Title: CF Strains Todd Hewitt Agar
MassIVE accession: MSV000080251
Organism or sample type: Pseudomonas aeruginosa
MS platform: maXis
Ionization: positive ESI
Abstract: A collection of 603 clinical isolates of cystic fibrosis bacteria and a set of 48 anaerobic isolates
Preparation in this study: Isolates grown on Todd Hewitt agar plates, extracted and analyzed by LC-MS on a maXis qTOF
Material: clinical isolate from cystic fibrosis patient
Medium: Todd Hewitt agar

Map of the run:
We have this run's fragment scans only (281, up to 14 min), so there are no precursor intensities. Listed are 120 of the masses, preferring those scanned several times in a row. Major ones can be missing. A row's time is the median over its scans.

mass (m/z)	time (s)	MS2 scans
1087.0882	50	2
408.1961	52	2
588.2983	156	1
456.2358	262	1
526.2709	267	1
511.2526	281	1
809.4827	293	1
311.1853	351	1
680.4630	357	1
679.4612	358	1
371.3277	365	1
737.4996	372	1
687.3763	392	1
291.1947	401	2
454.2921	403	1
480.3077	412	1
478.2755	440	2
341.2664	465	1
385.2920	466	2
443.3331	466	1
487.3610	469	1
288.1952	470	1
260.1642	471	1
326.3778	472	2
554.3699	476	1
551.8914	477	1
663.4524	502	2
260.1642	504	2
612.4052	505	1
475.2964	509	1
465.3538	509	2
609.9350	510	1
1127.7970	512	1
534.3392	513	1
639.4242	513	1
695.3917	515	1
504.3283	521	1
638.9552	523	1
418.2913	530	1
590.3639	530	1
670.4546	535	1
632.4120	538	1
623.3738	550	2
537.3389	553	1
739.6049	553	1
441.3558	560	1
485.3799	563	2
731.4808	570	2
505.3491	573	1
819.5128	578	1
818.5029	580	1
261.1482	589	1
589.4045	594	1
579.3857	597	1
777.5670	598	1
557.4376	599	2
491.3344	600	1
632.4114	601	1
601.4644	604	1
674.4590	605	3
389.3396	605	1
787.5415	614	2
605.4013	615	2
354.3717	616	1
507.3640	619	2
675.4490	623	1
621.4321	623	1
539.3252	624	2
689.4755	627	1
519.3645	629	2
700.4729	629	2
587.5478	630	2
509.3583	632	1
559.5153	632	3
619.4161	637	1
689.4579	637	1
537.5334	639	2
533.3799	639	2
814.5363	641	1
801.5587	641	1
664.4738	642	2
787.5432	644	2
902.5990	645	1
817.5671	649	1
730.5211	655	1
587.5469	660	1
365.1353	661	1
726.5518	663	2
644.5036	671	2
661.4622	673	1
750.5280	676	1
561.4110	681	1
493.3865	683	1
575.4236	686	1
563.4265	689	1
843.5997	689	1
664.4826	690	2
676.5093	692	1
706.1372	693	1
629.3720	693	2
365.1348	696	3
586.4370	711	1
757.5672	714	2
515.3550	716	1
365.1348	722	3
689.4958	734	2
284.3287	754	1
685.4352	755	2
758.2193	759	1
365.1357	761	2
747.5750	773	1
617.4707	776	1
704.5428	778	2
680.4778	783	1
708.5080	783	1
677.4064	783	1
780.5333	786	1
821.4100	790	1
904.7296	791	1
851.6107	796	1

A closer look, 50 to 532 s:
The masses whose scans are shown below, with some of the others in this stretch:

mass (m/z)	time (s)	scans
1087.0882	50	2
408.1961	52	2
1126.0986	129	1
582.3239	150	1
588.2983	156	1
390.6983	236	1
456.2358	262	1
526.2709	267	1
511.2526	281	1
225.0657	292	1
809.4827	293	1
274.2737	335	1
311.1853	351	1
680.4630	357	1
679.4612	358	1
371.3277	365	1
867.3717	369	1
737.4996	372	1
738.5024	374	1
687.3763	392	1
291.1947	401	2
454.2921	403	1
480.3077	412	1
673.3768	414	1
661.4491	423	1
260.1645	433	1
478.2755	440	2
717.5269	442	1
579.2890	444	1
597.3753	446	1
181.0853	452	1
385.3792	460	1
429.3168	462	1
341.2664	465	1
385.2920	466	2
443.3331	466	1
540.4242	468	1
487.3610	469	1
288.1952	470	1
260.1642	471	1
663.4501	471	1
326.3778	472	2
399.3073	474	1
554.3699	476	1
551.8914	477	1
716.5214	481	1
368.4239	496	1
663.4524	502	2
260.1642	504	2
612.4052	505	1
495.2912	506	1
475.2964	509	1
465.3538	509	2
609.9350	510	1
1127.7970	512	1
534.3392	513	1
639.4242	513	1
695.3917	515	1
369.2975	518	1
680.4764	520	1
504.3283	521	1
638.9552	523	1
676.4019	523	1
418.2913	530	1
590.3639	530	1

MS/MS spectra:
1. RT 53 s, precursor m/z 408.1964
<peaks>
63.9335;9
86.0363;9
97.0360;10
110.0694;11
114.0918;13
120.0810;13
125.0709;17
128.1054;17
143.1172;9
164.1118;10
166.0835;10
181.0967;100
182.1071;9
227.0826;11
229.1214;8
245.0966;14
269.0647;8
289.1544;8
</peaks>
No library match. Formula: undetermined. Fragments with one fitting formula: 120.0810 C8H10N+, 114.0918 C6H12NO+.

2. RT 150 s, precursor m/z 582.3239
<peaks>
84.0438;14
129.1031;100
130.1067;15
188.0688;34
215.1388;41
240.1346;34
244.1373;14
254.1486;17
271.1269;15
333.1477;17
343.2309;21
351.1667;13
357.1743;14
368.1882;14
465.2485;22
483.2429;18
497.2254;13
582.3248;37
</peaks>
C26H44N7O8+; most likely C26H43N7O8 as [M+H]+. No structure assigned. A better scan would help confirm this. Estimated probability 0.90.
Peak assignments: 582.3248: C26H44N7O8+ precursor; 483.2429: C22H35N4O8+ (C4H9N3 lost); 368.1882: C11H26N7O7+; 351.1667: C16H23N4O5+; 271.1269: C12H19N2O5+; 254.1486: C12H20N3O3+; 240.1346: C11H18N3O3+; 215.1388: C10H19N2O3+; 129.1031: C6H13N2O+; 84.0438: C4H6NO+

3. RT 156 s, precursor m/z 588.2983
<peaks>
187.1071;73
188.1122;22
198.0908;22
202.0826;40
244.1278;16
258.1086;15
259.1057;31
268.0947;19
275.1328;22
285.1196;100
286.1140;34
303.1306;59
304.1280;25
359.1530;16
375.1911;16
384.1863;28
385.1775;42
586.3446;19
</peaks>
C24H42N7O10+; most likely C24H41N7O10 as [M+H]+. No structure assigned. Estimated probability 0.87. Likely class: Carboxylic acids and derivatives. A better scan would help confirm this.
Peak assignments: 375.1911: C20H27N2O5+; 285.1196: C11H17N4O5+; 259.1057: C14H15N2O3+; 198.0908: C13H12NO+; 187.1071: C8H15N2O3+

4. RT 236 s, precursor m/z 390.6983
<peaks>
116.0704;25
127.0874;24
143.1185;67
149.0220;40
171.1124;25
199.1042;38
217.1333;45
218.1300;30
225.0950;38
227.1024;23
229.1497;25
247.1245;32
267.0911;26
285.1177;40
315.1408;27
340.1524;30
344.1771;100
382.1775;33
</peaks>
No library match. Formula: undetermined. Fragments with one fitting formula: 143.1185 C7H15N2O+, 127.0874 C6H11N2O+, 116.0704 C5H10NO2+.

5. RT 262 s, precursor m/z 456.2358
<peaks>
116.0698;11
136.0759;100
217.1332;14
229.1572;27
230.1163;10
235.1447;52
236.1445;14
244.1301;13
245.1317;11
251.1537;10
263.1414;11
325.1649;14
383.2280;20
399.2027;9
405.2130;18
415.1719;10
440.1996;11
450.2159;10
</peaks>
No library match. Formula candidates: C19H39NO9P+, score 0.35. Fragments with one fitting formula: 116.0698 C5H10NO2+.

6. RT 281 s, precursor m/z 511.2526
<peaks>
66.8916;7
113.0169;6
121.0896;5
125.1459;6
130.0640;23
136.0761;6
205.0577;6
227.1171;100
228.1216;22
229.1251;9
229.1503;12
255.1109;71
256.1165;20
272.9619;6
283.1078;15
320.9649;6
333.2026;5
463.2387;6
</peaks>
C27H35N4O6+; most likely C27H34N4O6 as [M+H]+. No structure assigned. A better scan would help confirm this. Estimated probability 0.86.
Peak assignments: 283.1078: C16H15N2O3+; 255.1109: C15H15N2O2+; 227.1171: C14H15N2O+; 136.0761: C8H10NO+; 130.0640: C9H8N+

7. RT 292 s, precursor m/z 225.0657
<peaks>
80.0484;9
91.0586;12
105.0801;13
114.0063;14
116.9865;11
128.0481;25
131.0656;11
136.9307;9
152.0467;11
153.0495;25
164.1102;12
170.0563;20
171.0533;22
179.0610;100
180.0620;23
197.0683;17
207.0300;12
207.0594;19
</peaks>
Tentatively phenazine-1-carboxylic acid, O=C(O)c1cccc2nc3ccccc3nc12 (C13H8N2O2, [M+H]+).

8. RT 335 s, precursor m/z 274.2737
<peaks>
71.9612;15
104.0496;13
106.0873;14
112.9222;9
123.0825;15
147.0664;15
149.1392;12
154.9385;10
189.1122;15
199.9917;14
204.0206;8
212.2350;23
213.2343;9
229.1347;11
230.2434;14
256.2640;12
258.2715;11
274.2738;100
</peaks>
C16H36NO2+; most likely C16H35NO2 as [M+H]+. No structure assigned.

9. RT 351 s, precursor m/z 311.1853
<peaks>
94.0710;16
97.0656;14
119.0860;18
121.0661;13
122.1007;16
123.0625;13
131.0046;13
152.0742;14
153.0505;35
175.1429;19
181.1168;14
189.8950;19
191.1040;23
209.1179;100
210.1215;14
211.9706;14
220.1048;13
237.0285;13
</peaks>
Best ion formula, uncertain: C17H27O5+. Some main peaks are unassigned, so the spectrum may be mixed.

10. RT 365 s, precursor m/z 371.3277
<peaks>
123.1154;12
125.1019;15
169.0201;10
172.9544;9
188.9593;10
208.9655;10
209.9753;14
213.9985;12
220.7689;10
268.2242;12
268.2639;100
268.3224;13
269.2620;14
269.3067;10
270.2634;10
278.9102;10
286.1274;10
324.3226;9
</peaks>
Composition C21H43N2O3+; not identified further. A better scan would help confirm this. Estimated probability 0.95.
Peak assignments: 268.2639: C17H34NO+ (C4H9NO2 lost); 268.2242: C16H30NO2+ (C5H13NO lost); 123.1154: C9H15+

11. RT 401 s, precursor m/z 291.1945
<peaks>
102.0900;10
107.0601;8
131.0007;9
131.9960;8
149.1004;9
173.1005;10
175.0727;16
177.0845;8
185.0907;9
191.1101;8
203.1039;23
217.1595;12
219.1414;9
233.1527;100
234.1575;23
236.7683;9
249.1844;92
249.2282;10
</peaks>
Best ion formula, uncertain: C18H27O3+. Estimated probability 0.63.
Peak assignments: 249.1844: C16H25O2+ (C2H2O lost); 233.1527: C15H21O2+ (C3H6O lost); 217.1595: C15H21O+ (C3H6O2 lost)

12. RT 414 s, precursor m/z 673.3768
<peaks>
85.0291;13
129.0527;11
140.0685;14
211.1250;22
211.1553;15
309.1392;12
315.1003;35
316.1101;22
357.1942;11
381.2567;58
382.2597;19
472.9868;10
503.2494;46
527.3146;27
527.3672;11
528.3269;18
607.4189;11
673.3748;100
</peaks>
[M+Na]+ of C32H58O13; a weak lead is Rha-Rha-C10-C10, CCCCCCCC(CC(=O)O)OC(=O)CC(CCCCCCC)OC1OC(C)C(O)C(O)C1OC1OC(C)C(O)C(O)C1O or something close to it. Estimated probability 0.61. Likely class: Fatty Acyls. A better scan would help confirm this.
Peak assignments: 673.3748: C32H58NaO13+ precursor; 527.3146: C26H48NaO9+ (C6H10O4 lost); 503.2494: C24H39O11+; 381.2567: C20H38NaO5+; 129.0527: C4H10NaO3+; 85.0291: C4H5O2+

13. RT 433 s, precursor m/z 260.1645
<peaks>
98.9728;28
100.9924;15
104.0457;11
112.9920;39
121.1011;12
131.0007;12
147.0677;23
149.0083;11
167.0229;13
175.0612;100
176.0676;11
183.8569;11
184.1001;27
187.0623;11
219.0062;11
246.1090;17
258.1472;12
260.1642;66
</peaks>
C16H22NO2+; most likely C16H21NO2 as [M+H]+. No structure assigned.

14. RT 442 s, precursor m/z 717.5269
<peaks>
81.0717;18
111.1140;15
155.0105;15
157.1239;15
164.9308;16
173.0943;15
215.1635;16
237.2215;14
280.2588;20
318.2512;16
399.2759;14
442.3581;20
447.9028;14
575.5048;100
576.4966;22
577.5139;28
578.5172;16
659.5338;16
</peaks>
Best ion formula, uncertain: C39H75NO8P+. The selected precursor is its M+1 isotope peak.

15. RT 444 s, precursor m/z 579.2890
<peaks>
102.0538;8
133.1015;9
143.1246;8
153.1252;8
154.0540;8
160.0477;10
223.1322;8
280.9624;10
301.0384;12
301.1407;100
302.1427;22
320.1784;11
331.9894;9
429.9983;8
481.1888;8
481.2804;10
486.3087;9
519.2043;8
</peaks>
Best ion formula, uncertain: C32H44NaO8+. A better scan would help confirm this. Estimated probability 0.82.
Peak assignments: 481.2804: C26H41O8+ (C6H3Na lost); 223.1322: C13H19O3+; 153.1252: C8H18NaO+; 133.1015: C10H13+

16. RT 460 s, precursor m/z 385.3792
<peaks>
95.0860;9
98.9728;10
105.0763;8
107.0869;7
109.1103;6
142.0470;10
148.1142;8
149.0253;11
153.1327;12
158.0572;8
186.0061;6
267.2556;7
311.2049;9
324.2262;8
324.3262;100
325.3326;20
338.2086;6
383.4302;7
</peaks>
Best ion formula, uncertain: C23H49N2O2+. Estimated probability 0.55.
Peak assignments: 324.3262: C21H42NO+ (C2H7NO lost); 95.0860: C7H11+
Chance of each structure for C23H48N2O2 [M+H]+: N,N-dimethyl-3-(octadecanoylamino)propan-1-amine oxide, CCCCCCCCCCCCCCCCCC(=O)NCCC[N+](C)(C)[O-], p=0.15; none of these, p=0.85

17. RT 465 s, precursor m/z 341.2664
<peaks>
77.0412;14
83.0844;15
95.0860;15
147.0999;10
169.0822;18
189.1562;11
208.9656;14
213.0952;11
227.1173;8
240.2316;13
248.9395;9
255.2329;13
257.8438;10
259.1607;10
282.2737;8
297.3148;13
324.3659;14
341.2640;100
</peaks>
Best ion formula, uncertain: C23H34NO+. The selected precursor is its M+1 isotope peak.

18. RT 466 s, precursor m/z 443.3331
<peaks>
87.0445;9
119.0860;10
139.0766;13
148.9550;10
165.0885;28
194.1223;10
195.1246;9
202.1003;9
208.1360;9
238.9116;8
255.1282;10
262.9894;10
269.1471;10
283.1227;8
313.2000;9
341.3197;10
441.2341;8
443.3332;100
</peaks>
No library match. Formula: undetermined. Fragments with one fitting formula: 119.0860 C9H11+, 87.0445 C4H7O2+.

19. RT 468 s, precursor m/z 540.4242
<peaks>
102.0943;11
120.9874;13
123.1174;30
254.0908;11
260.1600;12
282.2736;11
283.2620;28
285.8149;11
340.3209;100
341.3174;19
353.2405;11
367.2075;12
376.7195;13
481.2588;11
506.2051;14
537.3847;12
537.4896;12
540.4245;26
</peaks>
Best ion formula, uncertain: C31H58NO6+. Estimated probability 0.84.
Peak assignments: 540.4245: C31H58NO6+ precursor; 340.3209: C21H42NO2+; 283.2620: C18H35O2+; 123.1174: C9H15+

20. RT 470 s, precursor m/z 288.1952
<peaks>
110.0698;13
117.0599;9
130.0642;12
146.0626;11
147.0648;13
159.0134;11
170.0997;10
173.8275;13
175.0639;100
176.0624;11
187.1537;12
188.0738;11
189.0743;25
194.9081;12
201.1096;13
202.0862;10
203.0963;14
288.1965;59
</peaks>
Best ion formula, uncertain: C18H26NO2+.

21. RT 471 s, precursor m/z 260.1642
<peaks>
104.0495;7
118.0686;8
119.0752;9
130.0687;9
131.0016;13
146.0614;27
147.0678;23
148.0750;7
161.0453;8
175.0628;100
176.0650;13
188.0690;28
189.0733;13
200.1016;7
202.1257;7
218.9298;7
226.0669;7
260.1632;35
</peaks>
Likely 2-heptyl-3-hydroxy-4(1H)-Quinolone, CCCCCCCc1nc2ccccc2c(O)c1O or a close isomer (C16H21NO2, [M+H]+). Estimated probability 0.75. Likely class: Quinolines and derivatives.
Peak assignments: 260.1632: C16H22NO2+ precursor; 188.0690: C11H10NO2+ (C5H12 lost); 148.0750: C9H10NO+ (C7H12O lost); 104.0495: C7H6N+ (C9H16O2 lost)
Chance of each structure for C16H21NO2 [M+H]+: 2-heptyl-3-hydroxy-4(1H)-Quinolone, CCCCCCCc1nc2ccccc2c(O)c1O, p=0.43; none of these, p=0.57

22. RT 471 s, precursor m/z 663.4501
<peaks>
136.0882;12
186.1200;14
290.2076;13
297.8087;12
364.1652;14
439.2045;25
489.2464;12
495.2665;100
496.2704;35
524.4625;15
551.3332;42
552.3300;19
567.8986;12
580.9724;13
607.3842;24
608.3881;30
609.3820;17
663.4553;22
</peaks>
[M+H]+ of C42H63O4P; a weak lead is Tris(2,4-di-tert-butylphenyl)phosphate, CC(C)(C)c1ccc(OP(=O)(Oc2ccc(C(C)(C)C)cc2C(C)(C)C)Oc2ccc(C(C)(C)C)cc2C(C)(C)C)c(C(C)(C)C)c1 or something close to it.

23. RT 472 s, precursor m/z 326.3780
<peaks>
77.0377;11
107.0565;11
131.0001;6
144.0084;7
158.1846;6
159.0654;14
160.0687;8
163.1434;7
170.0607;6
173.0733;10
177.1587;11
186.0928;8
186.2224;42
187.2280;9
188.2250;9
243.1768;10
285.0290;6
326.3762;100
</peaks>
[M]+ of C22H48N; a weak lead is Didecyl-dimethylammonium, CCCCCCCCCC[N+](C)(C)CCCCCCCCCC or something close to it.

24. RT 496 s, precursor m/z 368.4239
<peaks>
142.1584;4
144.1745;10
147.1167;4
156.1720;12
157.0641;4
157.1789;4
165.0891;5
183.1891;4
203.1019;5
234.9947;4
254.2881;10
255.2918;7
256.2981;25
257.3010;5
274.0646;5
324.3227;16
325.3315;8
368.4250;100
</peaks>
C25H54N+; most likely C25H54N as [M]+. No structure assigned.

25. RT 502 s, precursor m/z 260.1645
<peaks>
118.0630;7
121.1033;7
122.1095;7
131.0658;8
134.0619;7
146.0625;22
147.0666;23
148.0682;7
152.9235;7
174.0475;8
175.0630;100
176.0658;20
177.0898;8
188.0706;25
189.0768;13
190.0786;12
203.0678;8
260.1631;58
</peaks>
C16H22NO2+; most likely C16H21NO2 as [M+H]+. No structure assigned. A better scan would help confirm this. Estimated probability 0.90.
Peak assignments: 260.1631: C16H22NO2+ precursor; 188.0706: C11H10NO2+ (C5H12 lost); 177.0898: C11H13O2+ (C5H9N lost)
Chance of each structure for C16H21NO2 [M+H]+: 2-heptyl-3-hydroxy-4(1H)-Quinolone, CCCCCCCc1nc2ccccc2c(O)c1O, p=0.34; none of these, p=0.66

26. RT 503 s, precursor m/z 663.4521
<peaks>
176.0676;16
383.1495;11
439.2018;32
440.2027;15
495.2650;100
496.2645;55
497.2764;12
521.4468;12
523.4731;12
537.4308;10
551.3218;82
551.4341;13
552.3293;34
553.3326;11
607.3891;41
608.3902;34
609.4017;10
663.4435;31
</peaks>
Tentatively Tris(2,4-di-tert-butylphenyl)phosphate, CC(C)(C)c1ccc(OP(=O)(Oc2ccc(C(C)(C)C)cc2C(C)(C)C)Oc2ccc(C(C)(C)C)cc2C(C)(C)C)c(C(C)(C)C)c1 (C42H63O4P, [M+H]+). Some main peaks are unassigned, so the spectrum may be mixed.

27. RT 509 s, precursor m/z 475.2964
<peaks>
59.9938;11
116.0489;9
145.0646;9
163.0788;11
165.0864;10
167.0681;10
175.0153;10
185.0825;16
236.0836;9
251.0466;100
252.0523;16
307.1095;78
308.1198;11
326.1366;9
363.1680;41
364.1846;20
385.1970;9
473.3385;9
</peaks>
C28H44O4P+; most likely C28H43O4P as [M+H]+. No structure assigned. Estimated probability 0.70. Likely class: Organic phosphoric acids and derivatives.
Peak assignments: 363.1680: C20H28O4P+ (C8H16 lost); 307.1095: C16H20O4P+ (C12H24 lost); 175.0153: C6H8O4P+; 145.0646: C10H9O+
Chance of each structure for C28H43O4P [M+H]+: CC(C)(C)CC(C)(C)c1ccc(OP(=O)(O)Oc2ccc(C(C)(C)CC(C)(C)C)cc2)cc1, p=0.29; bis(4-tert-butylphenyl) 2-ethylhexyl phosphate, CCCCC(CC)COP(=O)(Oc1ccc(C(C)(C)C)cc1)Oc1ccc(C(C)(C)C)cc1, p=0.18; bis(2,4-ditert-butylphenyl) hydrogen phosphate, CC(C)(C)c1ccc(OP(=O)(O)Oc2ccc(C(C)(C)C)cc2C(C)(C)C)c(C(C)(C)C)c1, p=0.07; bis(4-octylphenyl) hydrogen phosphate, CCCCCCCCc1ccc(OP(=O)(O)Oc2ccc(CCCCCCCC)cc2)cc1, p=0.05; CC(C)C(c1ccc(OP(=O)(O)Oc2ccc(C(C(C)C)C(C)(C)C)cc2)cc1)C(C)(C)C, p=0.03; none of these, p=0.38

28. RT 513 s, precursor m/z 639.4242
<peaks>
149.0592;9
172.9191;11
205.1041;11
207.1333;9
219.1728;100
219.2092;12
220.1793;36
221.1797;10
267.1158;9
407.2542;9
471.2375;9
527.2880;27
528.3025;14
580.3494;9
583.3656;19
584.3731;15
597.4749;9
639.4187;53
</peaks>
Best ion formula, uncertain: C39H59O7+. This ion alone may not settle the call. Estimated probability 0.64.
Peak assignments: 639.4187: C39H59O7+ precursor; 583.3656: C35H51O7+ (C4H8 lost); 471.2375: C27H35O7+ (C12H24 lost); 407.2542: C27H35O3+; 267.1158: C21H15+; 219.2092: C16H27+; 219.1728: C15H23O+; 149.0592: C9H9O2+

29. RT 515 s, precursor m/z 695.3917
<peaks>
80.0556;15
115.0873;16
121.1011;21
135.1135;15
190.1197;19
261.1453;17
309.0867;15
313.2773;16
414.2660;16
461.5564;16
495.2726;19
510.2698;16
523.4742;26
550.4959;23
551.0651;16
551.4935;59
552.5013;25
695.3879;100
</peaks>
Best ion formula, uncertain: C39H60KO8+. This ion alone may not settle the call. Some main peaks are unassigned, so the spectrum may be mixed.

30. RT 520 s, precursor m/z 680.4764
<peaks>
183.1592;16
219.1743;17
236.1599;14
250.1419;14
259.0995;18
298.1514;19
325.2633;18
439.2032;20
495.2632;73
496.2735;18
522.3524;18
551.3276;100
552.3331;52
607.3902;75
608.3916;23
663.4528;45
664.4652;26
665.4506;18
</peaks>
[M+NH4]+ of C42H63O4P, probably Tris(2,4-di-tert-butylphenyl)phosphate, CC(C)(C)c1ccc(OP(=O)(Oc2ccc(C(C)(C)C)cc2C(C)(C)C)Oc2ccc(C(C)(C)C)cc2C(C)(C)C)c(C(C)(C)C)c1. Estimated probability 0.73. Likely class: Organic phosphoric acids and derivatives. A better scan would help confirm this.
Peak assignments: 663.4528: C42H64O4P+ (NH3 lost); 607.3902: C38H56O4P+ (C4H11N lost); 551.3276: C34H48O4P+ (C8H19N lost); 495.2632: C30H40O4P+ (C12H27N lost); 439.2032: C26H32O4P+; 219.1743: C15H23O+
Chance of each structure for C42H63O4P [M+NH4]+: Tris(2,4-di-tert-butylphenyl)phosphate, CC(C)(C)c1ccc(OP(=O)(Oc2ccc(C(C)(C)C)cc2C(C)(C)C)Oc2ccc(C(C)(C)C)cc2C(C)(C)C)c(C(C)(C)C)c1, p=0.73; none of these, p=0.27

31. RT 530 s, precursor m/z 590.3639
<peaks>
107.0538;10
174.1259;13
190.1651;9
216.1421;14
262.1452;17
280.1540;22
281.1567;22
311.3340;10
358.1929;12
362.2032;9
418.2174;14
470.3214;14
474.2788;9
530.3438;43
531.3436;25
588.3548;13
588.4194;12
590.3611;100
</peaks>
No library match. Formula: undetermined. Precursor loses C2H4O2 to 530.3438.

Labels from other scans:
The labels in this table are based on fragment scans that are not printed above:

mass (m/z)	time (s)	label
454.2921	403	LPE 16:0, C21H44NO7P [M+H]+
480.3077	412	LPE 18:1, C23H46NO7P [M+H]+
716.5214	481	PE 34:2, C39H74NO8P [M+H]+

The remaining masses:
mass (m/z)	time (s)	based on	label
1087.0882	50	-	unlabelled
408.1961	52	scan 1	unlabelled
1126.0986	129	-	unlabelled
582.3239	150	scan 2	probably C26H43N7O8 [M+H]+
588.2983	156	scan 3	probably C24H41N7O10 [M+H]+
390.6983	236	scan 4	unlabelled
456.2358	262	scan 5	unlabelled
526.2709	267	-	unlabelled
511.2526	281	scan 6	probably C27H34N4O6 [M+H]+
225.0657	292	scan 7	tentatively phenazine-1-carboxylic acid, C13H8N2O2 [M+H]+
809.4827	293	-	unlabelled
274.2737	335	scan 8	probably C16H35NO2 [M+H]+
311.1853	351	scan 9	tentatively C17H27O5+ (the spectrum may be mixed)
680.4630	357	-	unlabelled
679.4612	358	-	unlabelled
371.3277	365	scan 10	probably C21H43N2O3+
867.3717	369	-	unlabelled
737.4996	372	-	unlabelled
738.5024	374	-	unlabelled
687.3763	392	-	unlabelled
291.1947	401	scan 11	tentatively C18H27O3+
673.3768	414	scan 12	tentatively Rha-Rha-C10-C10 or an isomer, C32H58O13 [M+Na]+
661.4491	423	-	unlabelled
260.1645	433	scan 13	probably C16H21NO2 [M+H]+
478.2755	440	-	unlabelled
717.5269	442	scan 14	perhaps an isotope peak of C39H75NO8P+
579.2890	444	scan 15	tentatively C32H44NaO8+
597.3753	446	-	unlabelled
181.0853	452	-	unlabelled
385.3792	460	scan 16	tentatively C23H49N2O2+
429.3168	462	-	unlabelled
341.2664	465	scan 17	perhaps an isotope peak of C23H34NO+
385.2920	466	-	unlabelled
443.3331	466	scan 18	unlabelled
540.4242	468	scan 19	tentatively C31H58NO6+
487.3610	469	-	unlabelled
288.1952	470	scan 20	tentatively C18H26NO2+
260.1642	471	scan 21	likely 2-heptyl-3-hydroxy-4(1H)-Quinolone or an isomer, C16H21NO2 [M+H]+
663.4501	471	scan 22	tentatively Tris(2,4-di-tert-butylphenyl)phosphate or an isomer, C42H63O4P [M+H]+, usually a lab contaminant
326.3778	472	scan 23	tentatively Didecyl-dimethylammonium or an isomer, C22H48N [M]+, usually a lab contaminant
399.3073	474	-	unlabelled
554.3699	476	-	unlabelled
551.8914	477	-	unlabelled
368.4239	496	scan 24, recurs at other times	probably C25H54N [M]+ (perhaps background, or a peak's tail)
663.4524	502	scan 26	tentatively Tris(2,4-di-tert-butylphenyl)phosphate, C42H63O4P [M+H]+ (the spectrum may be mixed), usually a lab contaminant
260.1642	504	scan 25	probably C16H21NO2 [M+H]+
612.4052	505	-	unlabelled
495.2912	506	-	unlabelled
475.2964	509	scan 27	probably C28H43O4P [M+H]+
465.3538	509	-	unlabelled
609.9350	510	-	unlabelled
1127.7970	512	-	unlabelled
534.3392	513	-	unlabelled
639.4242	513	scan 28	tentatively C39H59O7+
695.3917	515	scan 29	tentatively C39H60KO8+ (the spectrum may be mixed)
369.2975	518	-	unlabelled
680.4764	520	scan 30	likely Tris(2,4-di-tert-butylphenyl)phosphate, C42H63O4P [M+NH4]+, usually a lab contaminant
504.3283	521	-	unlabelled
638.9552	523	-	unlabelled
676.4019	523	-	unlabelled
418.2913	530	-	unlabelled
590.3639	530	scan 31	unlabelled